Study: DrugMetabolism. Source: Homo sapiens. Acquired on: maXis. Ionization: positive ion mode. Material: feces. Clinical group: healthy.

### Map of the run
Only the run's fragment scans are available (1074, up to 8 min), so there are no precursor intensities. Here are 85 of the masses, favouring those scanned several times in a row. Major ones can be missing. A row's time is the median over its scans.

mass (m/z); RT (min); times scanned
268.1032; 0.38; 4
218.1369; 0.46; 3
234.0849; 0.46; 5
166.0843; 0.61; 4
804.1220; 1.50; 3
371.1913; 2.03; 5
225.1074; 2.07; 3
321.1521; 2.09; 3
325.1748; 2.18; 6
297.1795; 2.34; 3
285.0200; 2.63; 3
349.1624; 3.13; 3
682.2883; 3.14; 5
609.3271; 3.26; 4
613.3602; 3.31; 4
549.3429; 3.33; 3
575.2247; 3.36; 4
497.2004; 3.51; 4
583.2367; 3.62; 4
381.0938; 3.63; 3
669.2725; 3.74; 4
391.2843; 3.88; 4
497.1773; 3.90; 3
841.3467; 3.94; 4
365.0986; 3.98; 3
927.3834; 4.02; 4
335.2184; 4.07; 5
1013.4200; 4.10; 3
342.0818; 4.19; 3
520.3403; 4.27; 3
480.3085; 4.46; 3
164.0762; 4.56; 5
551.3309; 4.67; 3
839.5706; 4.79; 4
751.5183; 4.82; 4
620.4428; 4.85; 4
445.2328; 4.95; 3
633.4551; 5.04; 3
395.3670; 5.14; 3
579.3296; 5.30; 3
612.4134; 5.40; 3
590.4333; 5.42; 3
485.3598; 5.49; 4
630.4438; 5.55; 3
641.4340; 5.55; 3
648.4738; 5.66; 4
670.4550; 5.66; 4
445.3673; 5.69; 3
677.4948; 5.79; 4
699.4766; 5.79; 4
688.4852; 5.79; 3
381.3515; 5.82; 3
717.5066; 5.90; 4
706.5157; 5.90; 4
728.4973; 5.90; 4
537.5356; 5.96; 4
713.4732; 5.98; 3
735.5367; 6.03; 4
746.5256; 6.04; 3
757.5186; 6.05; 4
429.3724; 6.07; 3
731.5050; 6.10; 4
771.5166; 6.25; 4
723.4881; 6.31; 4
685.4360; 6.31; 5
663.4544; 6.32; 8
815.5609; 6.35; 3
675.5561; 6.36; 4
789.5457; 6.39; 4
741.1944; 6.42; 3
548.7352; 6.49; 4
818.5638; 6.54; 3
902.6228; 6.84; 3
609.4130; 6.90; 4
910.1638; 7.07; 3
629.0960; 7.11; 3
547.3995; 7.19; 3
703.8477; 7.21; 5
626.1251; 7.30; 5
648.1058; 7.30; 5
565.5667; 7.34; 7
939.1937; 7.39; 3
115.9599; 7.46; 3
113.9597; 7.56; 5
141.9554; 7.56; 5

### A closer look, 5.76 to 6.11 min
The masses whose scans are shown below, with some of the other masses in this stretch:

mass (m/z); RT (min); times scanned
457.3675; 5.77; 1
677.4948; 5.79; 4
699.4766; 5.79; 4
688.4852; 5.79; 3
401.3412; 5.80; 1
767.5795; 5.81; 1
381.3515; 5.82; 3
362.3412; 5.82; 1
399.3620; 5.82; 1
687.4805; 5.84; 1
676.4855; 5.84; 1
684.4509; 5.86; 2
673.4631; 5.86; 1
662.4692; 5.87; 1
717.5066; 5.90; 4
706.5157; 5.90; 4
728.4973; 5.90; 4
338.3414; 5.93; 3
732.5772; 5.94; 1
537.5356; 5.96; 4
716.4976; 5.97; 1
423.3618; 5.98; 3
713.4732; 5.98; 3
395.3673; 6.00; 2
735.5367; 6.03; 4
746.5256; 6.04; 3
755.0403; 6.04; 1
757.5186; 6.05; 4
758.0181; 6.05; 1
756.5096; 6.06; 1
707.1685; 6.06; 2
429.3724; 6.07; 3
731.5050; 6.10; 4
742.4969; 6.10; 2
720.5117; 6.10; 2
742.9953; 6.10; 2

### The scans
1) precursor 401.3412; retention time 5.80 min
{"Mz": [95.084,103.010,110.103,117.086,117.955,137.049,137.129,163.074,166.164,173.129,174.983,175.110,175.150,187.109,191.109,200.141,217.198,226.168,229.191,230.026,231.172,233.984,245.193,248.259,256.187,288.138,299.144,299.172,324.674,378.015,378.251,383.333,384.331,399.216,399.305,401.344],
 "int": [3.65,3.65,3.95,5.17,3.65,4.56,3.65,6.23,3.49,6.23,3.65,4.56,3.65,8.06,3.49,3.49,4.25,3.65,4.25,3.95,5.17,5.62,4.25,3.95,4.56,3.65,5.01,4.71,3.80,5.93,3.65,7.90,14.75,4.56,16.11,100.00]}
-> Tentative composition C27H45O2+.

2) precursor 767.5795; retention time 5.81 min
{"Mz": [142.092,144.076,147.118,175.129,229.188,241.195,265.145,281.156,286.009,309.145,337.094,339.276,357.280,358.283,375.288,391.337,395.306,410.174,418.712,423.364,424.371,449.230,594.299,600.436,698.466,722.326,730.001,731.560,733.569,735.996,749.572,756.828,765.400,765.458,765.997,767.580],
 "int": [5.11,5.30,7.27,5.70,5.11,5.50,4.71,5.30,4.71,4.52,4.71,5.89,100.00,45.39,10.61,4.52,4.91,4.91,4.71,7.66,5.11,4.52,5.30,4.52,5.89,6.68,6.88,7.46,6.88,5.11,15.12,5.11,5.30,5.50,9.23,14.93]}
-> Ion C48H79O7+, likely [M+H]+ of C48H78O7; structure open.
Peaks:
147.118 = C11H15+
241.195 = C18H25+
265.145 = C15H21O4+
281.156 = C12H25O7+
309.145 = C20H21O3+
357.280 = C24H37O2+
375.288 = C24H39O3+
423.364 = C30H47O+
731.560 = C48H75O5+ loss of 2 H2O
749.572 = C48H77O6+ loss of H2O
767.580 = C48H79O7+ (precursor)
Ranked candidates for C48H78O7 [M+H]+:
CC(CCC(=O)OC1CCC2(C)C(C1)CC(O)C1C2CCC2(C)C(C(C)CCC(=O)O)CCC12)C1CCC2C3C(O)CC4CC(O)CCC4(C)C3CCC12C (14%)
CC(CCC(=O)OC1CCC2(C)C(CCC3C2CC(O)C2(C)C(C(C)CCC(=O)O)CCC32)C1)C1CCC2C3CCC4CC(O)CCC4(C)C3CC(O)C12C (6%)
CC(CCC(=O)OC(=O)CCC(C)C1CCC2C3C(O)CC4CC(O)CCC4(C)C3CCC12C)C1CCC2C3C(O)CC4CC(O)CCC4(C)C3CCC12C (5%)
other (75%)

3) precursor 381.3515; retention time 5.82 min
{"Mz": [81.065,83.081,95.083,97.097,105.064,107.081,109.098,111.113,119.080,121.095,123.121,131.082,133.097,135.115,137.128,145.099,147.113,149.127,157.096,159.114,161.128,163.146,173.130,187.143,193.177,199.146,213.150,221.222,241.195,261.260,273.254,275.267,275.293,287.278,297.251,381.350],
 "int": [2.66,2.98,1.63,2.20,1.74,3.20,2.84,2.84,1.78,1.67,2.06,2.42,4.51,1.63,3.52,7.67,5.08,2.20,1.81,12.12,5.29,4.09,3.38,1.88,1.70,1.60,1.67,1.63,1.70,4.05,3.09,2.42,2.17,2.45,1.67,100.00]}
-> Tentative composition C28H45+. A better scan would help confirm this.

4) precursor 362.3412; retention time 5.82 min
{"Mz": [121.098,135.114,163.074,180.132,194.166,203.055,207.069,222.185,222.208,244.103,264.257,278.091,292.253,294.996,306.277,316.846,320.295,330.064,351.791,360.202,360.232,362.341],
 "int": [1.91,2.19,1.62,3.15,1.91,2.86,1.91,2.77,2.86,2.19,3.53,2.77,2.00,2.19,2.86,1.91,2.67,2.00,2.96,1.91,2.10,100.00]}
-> The ion is C24H44NO+. A better scan would help confirm this.

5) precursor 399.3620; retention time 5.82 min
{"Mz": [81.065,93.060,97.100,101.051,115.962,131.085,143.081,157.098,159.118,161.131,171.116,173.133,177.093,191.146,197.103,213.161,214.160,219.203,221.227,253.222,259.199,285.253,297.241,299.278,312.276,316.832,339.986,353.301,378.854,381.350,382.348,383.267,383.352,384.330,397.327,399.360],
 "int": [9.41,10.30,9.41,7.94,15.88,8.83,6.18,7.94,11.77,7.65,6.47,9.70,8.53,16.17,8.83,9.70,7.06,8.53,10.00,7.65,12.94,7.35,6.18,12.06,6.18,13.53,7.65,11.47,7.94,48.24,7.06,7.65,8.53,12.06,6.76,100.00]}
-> Tentative composition C28H47O+.

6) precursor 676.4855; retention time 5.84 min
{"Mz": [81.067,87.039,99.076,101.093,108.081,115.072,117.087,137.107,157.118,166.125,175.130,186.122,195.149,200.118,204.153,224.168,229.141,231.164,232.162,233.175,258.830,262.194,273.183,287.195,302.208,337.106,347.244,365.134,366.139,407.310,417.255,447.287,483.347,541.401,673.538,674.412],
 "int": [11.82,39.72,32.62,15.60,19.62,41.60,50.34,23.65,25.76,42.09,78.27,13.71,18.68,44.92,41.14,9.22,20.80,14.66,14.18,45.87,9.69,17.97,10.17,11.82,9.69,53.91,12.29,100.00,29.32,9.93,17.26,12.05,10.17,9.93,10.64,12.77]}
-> Fragments with one fitting formula: 137.107 C8H13N2+, 108.081 C7H10N+.

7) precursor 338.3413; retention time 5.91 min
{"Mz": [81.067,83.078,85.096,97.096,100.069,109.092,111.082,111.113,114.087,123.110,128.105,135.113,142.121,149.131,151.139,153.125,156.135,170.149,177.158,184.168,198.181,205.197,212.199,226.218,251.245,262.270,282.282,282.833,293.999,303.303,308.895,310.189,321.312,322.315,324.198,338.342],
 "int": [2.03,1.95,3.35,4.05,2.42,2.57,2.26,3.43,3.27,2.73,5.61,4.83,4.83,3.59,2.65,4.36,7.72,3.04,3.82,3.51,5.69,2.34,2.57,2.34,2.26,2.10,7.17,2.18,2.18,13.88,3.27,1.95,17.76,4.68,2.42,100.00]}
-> A weak lead: FA 22:1 amide, C22H43NO, [M+H]+.

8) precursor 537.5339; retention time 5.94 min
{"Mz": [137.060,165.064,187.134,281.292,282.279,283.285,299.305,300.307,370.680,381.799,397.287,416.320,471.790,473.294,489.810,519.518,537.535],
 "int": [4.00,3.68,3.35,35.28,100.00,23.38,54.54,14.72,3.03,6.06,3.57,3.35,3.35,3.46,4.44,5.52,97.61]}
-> Tentatively N-[2-(hexadecanoylamino)ethyl]hexadecanamide, CCCCCCCCCCCCCCCC(=O)NCCNC(=O)CCCCCCCCCCCCCCC or a related isomer (C34H68N2O2, [M+H]+). Class: Fatty Acyls.
Peaks:
137.060 = C8H9O2+
281.292 = C18H37N2+
282.279 = C18H36NO+
299.305 = C18H39N2O+
519.518 = C34H67N2O+ loss of H2O
537.535 = C34H69N2O2+ (precursor)

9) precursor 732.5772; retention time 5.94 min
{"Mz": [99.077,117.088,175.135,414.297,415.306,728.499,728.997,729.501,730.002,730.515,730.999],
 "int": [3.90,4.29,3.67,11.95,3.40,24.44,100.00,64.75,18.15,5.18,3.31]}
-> Ion C44H78NO7+, likely [M+H]+ of C44H77NO7; structure open. Some main peaks are unassigned, so the spectrum may be mixed.

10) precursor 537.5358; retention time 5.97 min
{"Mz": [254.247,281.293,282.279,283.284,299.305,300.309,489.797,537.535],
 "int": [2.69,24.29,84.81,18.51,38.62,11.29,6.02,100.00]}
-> Tentatively N-[2-(hexadecanoylamino)ethyl]hexadecanamide, CCCCCCCCCCCCCCCC(=O)NCCNC(=O)CCCCCCCCCCCCCCC or a related isomer (C34H68N2O2, [M+H]+).
Peaks:
281.293 = C18H37N2+
282.279 = C18H36NO+
299.305 = C18H39N2O+
537.535 = C34H69N2O2+ (precursor)

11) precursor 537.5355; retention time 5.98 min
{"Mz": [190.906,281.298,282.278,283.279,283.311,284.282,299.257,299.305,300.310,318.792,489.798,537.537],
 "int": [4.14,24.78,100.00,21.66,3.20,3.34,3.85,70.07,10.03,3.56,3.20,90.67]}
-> Tentatively N-[2-(hexadecanoylamino)ethyl]hexadecanamide, CCCCCCCCCCCCCCCC(=O)NCCNC(=O)CCCCCCCCCCCCCCC or a related isomer (C34H68N2O2, [M+H]+). Class: Fatty Acyls.
Peaks:
282.278 = C18H36NO+
299.305 = C18H39N2O+
537.537 = C34H69N2O2+ (precursor)

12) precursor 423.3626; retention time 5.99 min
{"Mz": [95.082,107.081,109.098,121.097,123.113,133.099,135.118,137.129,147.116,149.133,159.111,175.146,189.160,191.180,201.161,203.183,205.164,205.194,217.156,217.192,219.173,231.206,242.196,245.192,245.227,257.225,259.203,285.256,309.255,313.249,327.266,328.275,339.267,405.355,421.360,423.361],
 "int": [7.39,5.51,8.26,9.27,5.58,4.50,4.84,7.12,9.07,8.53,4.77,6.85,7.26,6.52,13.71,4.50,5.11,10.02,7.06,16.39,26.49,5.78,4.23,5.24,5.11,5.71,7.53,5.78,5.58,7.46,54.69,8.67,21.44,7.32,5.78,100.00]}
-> Ion C30H47O+, likely [M+H]+ of C30H46O; structure open.
Peaks:
147.116 = C11H15+
149.133 = C11H17+
175.146 = C13H19+
191.180 = C14H23+
201.161 = C15H21+
205.194 = C15H25+
217.156 = C15H21O+
217.192 = C16H25+
219.173 = C15H23O+
245.227 = C18H29+
257.225 = C19H29+
259.203 = C18H27O+
285.256 = C21H33+
309.255 = C23H33+
313.249 = C22H33O+
327.266 = C23H35O+ loss of C7H12
339.267 = C24H35O+ loss of C6H12
423.361 = C30H47O+ (precursor)

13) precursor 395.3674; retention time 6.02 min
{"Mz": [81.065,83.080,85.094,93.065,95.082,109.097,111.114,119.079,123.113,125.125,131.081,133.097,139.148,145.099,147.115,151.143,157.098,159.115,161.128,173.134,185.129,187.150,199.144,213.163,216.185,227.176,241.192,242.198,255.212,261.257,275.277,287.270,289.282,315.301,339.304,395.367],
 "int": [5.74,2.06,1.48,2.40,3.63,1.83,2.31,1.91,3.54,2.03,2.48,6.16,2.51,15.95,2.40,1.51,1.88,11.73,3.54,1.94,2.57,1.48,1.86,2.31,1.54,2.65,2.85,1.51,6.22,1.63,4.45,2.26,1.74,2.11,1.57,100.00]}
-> Tentative composition C29H47+.

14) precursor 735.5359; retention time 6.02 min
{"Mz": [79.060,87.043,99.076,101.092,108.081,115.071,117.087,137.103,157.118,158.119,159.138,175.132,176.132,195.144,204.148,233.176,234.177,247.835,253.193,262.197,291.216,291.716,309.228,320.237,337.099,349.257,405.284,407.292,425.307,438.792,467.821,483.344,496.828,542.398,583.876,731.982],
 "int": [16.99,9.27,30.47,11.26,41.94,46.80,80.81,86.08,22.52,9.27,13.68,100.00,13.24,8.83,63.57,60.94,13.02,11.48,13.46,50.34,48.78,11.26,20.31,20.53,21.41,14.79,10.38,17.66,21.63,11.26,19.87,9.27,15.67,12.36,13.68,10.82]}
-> Fragments with one fitting formula: 108.081 C7H10N+, 87.043 C4H7O2+.

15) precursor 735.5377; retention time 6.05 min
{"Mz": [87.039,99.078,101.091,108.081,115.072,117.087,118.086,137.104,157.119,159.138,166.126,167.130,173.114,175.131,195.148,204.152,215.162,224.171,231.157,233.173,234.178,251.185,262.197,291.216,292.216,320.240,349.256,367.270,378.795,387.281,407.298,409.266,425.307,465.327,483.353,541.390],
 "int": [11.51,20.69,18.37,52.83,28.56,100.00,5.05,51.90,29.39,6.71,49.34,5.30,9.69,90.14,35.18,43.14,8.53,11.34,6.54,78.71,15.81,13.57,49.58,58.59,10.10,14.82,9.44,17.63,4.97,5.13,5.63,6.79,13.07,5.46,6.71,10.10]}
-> Fragments with one fitting formula: 118.086 C5H12NO2+, 108.081 C7H10N+.

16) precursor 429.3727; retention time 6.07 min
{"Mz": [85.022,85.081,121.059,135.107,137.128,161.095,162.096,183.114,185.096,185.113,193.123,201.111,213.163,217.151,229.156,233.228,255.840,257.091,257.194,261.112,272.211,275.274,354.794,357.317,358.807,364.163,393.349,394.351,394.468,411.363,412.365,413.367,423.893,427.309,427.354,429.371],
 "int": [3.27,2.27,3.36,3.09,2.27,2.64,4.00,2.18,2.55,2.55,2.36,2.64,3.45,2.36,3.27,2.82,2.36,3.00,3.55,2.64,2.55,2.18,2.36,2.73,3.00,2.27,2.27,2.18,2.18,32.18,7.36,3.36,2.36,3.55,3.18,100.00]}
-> Tentative composition C29H49O2+.
Peaks:
161.095 = C11H13O+
185.096 = C13H13O+
193.123 = C12H17O2+
213.163 = C16H21+
229.156 = C16H21O+
275.274 = C20H35+
357.317 = C25H41O+ loss of C4H8O
393.349 = C29H45+ loss of 2 H2O
411.363 = C29H47O+ loss of H2O
429.371 = C29H49O2+ (precursor)

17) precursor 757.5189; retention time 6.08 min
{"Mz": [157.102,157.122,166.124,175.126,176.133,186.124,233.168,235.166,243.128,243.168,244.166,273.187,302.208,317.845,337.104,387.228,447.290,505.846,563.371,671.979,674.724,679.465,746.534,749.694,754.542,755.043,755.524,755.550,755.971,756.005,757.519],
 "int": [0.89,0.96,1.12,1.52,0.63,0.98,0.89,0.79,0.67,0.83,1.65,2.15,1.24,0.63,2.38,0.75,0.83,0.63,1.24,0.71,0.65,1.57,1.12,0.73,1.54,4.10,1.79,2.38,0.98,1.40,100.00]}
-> Neutral losses: C6H6 to 679.465. Fragments with one fitting formula: 166.124 C10H16NO+.

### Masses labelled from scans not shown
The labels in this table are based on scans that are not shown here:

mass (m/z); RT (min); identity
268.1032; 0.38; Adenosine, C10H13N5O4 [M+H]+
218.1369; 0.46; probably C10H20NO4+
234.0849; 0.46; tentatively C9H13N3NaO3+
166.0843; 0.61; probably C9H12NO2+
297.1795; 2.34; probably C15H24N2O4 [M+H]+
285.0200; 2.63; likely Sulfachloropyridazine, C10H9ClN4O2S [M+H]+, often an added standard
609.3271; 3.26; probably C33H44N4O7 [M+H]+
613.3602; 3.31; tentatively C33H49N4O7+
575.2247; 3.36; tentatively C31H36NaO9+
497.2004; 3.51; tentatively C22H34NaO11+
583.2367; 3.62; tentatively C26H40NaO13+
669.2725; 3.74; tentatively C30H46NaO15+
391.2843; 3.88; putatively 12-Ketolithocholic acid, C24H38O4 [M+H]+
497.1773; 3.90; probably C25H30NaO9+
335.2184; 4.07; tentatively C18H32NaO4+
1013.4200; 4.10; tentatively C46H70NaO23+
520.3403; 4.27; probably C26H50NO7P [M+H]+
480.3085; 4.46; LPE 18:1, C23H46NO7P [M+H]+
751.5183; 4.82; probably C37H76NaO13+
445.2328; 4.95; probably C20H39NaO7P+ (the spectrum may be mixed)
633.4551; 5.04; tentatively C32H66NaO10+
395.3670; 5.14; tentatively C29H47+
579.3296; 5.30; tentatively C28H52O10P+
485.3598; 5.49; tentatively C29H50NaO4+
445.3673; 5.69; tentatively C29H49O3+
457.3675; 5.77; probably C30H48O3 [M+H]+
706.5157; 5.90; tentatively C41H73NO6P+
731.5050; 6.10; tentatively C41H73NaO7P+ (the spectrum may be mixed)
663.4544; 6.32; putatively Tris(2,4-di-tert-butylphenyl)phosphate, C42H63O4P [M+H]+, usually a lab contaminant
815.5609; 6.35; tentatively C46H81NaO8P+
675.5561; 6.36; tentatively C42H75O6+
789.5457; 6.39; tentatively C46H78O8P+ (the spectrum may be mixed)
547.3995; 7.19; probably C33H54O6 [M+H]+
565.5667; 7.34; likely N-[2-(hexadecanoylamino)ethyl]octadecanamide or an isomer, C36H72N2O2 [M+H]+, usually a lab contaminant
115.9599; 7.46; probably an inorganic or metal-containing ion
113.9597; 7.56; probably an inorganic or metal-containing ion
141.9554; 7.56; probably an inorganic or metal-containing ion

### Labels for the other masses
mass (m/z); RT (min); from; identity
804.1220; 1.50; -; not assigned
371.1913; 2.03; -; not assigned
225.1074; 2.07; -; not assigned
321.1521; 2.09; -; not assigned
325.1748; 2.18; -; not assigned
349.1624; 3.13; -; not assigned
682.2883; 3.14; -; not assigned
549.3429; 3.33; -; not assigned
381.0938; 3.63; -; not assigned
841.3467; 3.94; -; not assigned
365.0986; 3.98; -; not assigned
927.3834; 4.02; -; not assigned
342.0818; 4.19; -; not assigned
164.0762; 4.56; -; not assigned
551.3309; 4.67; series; likely an ethoxylated polymer, one of a series with steps of C2H4O
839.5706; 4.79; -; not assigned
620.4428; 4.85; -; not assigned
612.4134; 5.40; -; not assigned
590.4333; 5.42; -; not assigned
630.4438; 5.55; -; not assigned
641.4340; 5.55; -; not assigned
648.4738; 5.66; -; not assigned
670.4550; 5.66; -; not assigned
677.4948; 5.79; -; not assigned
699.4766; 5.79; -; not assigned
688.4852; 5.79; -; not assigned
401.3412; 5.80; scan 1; tentatively C27H45O2+
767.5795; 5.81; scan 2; probably C48H78O7 [M+H]+
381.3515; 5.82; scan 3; tentatively C28H45+
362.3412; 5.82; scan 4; probably C24H44NO+
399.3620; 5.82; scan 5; tentatively C28H47O+
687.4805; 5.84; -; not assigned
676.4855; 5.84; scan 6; not assigned
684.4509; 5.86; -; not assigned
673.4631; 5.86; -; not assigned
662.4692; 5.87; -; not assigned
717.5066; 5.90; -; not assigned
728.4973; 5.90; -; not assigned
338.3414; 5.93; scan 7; tentatively FA 22:1 amide, C22H43NO [M+H]+, usually a lab contaminant
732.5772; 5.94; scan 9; probably C44H77NO7 [M+H]+ (the spectrum may be mixed)
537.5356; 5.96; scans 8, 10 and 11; tentatively N-[2-(hexadecanoylamino)ethyl]hexadecanamide or an isomer, C34H68N2O2 [M+H]+, usually a lab contaminant
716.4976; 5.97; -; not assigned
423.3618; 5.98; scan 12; probably C30H46O [M+H]+
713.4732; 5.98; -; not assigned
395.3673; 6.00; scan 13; tentatively C29H47+
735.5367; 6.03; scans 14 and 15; not assigned
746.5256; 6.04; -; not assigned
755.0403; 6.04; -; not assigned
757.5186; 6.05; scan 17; not assigned
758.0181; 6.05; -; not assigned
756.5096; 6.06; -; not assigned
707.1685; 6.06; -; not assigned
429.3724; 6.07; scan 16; tentatively C29H49O2+
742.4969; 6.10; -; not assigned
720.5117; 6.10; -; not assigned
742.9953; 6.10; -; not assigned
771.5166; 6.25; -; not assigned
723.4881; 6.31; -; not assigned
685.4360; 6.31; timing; probably [M+Na]+ of the molecule that gives 663.4544 (putatively Tris(2,4-di-tert-butylphenyl)phosphate), usually a lab contaminant
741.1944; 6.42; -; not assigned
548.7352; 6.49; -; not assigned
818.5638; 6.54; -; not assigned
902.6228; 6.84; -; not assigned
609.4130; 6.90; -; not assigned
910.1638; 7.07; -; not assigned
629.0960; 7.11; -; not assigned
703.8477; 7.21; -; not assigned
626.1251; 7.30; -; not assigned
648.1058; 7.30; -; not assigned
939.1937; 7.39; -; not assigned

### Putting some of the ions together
- At 6.32 min, 2 masses probably come from one molecule, putatively Tris(2,4-di-tert-butylphenyl)phosphate (C42H63O4P), usually a lab contaminant: 663.4544 [M+H]+ and 685.4360 [M+Na]+.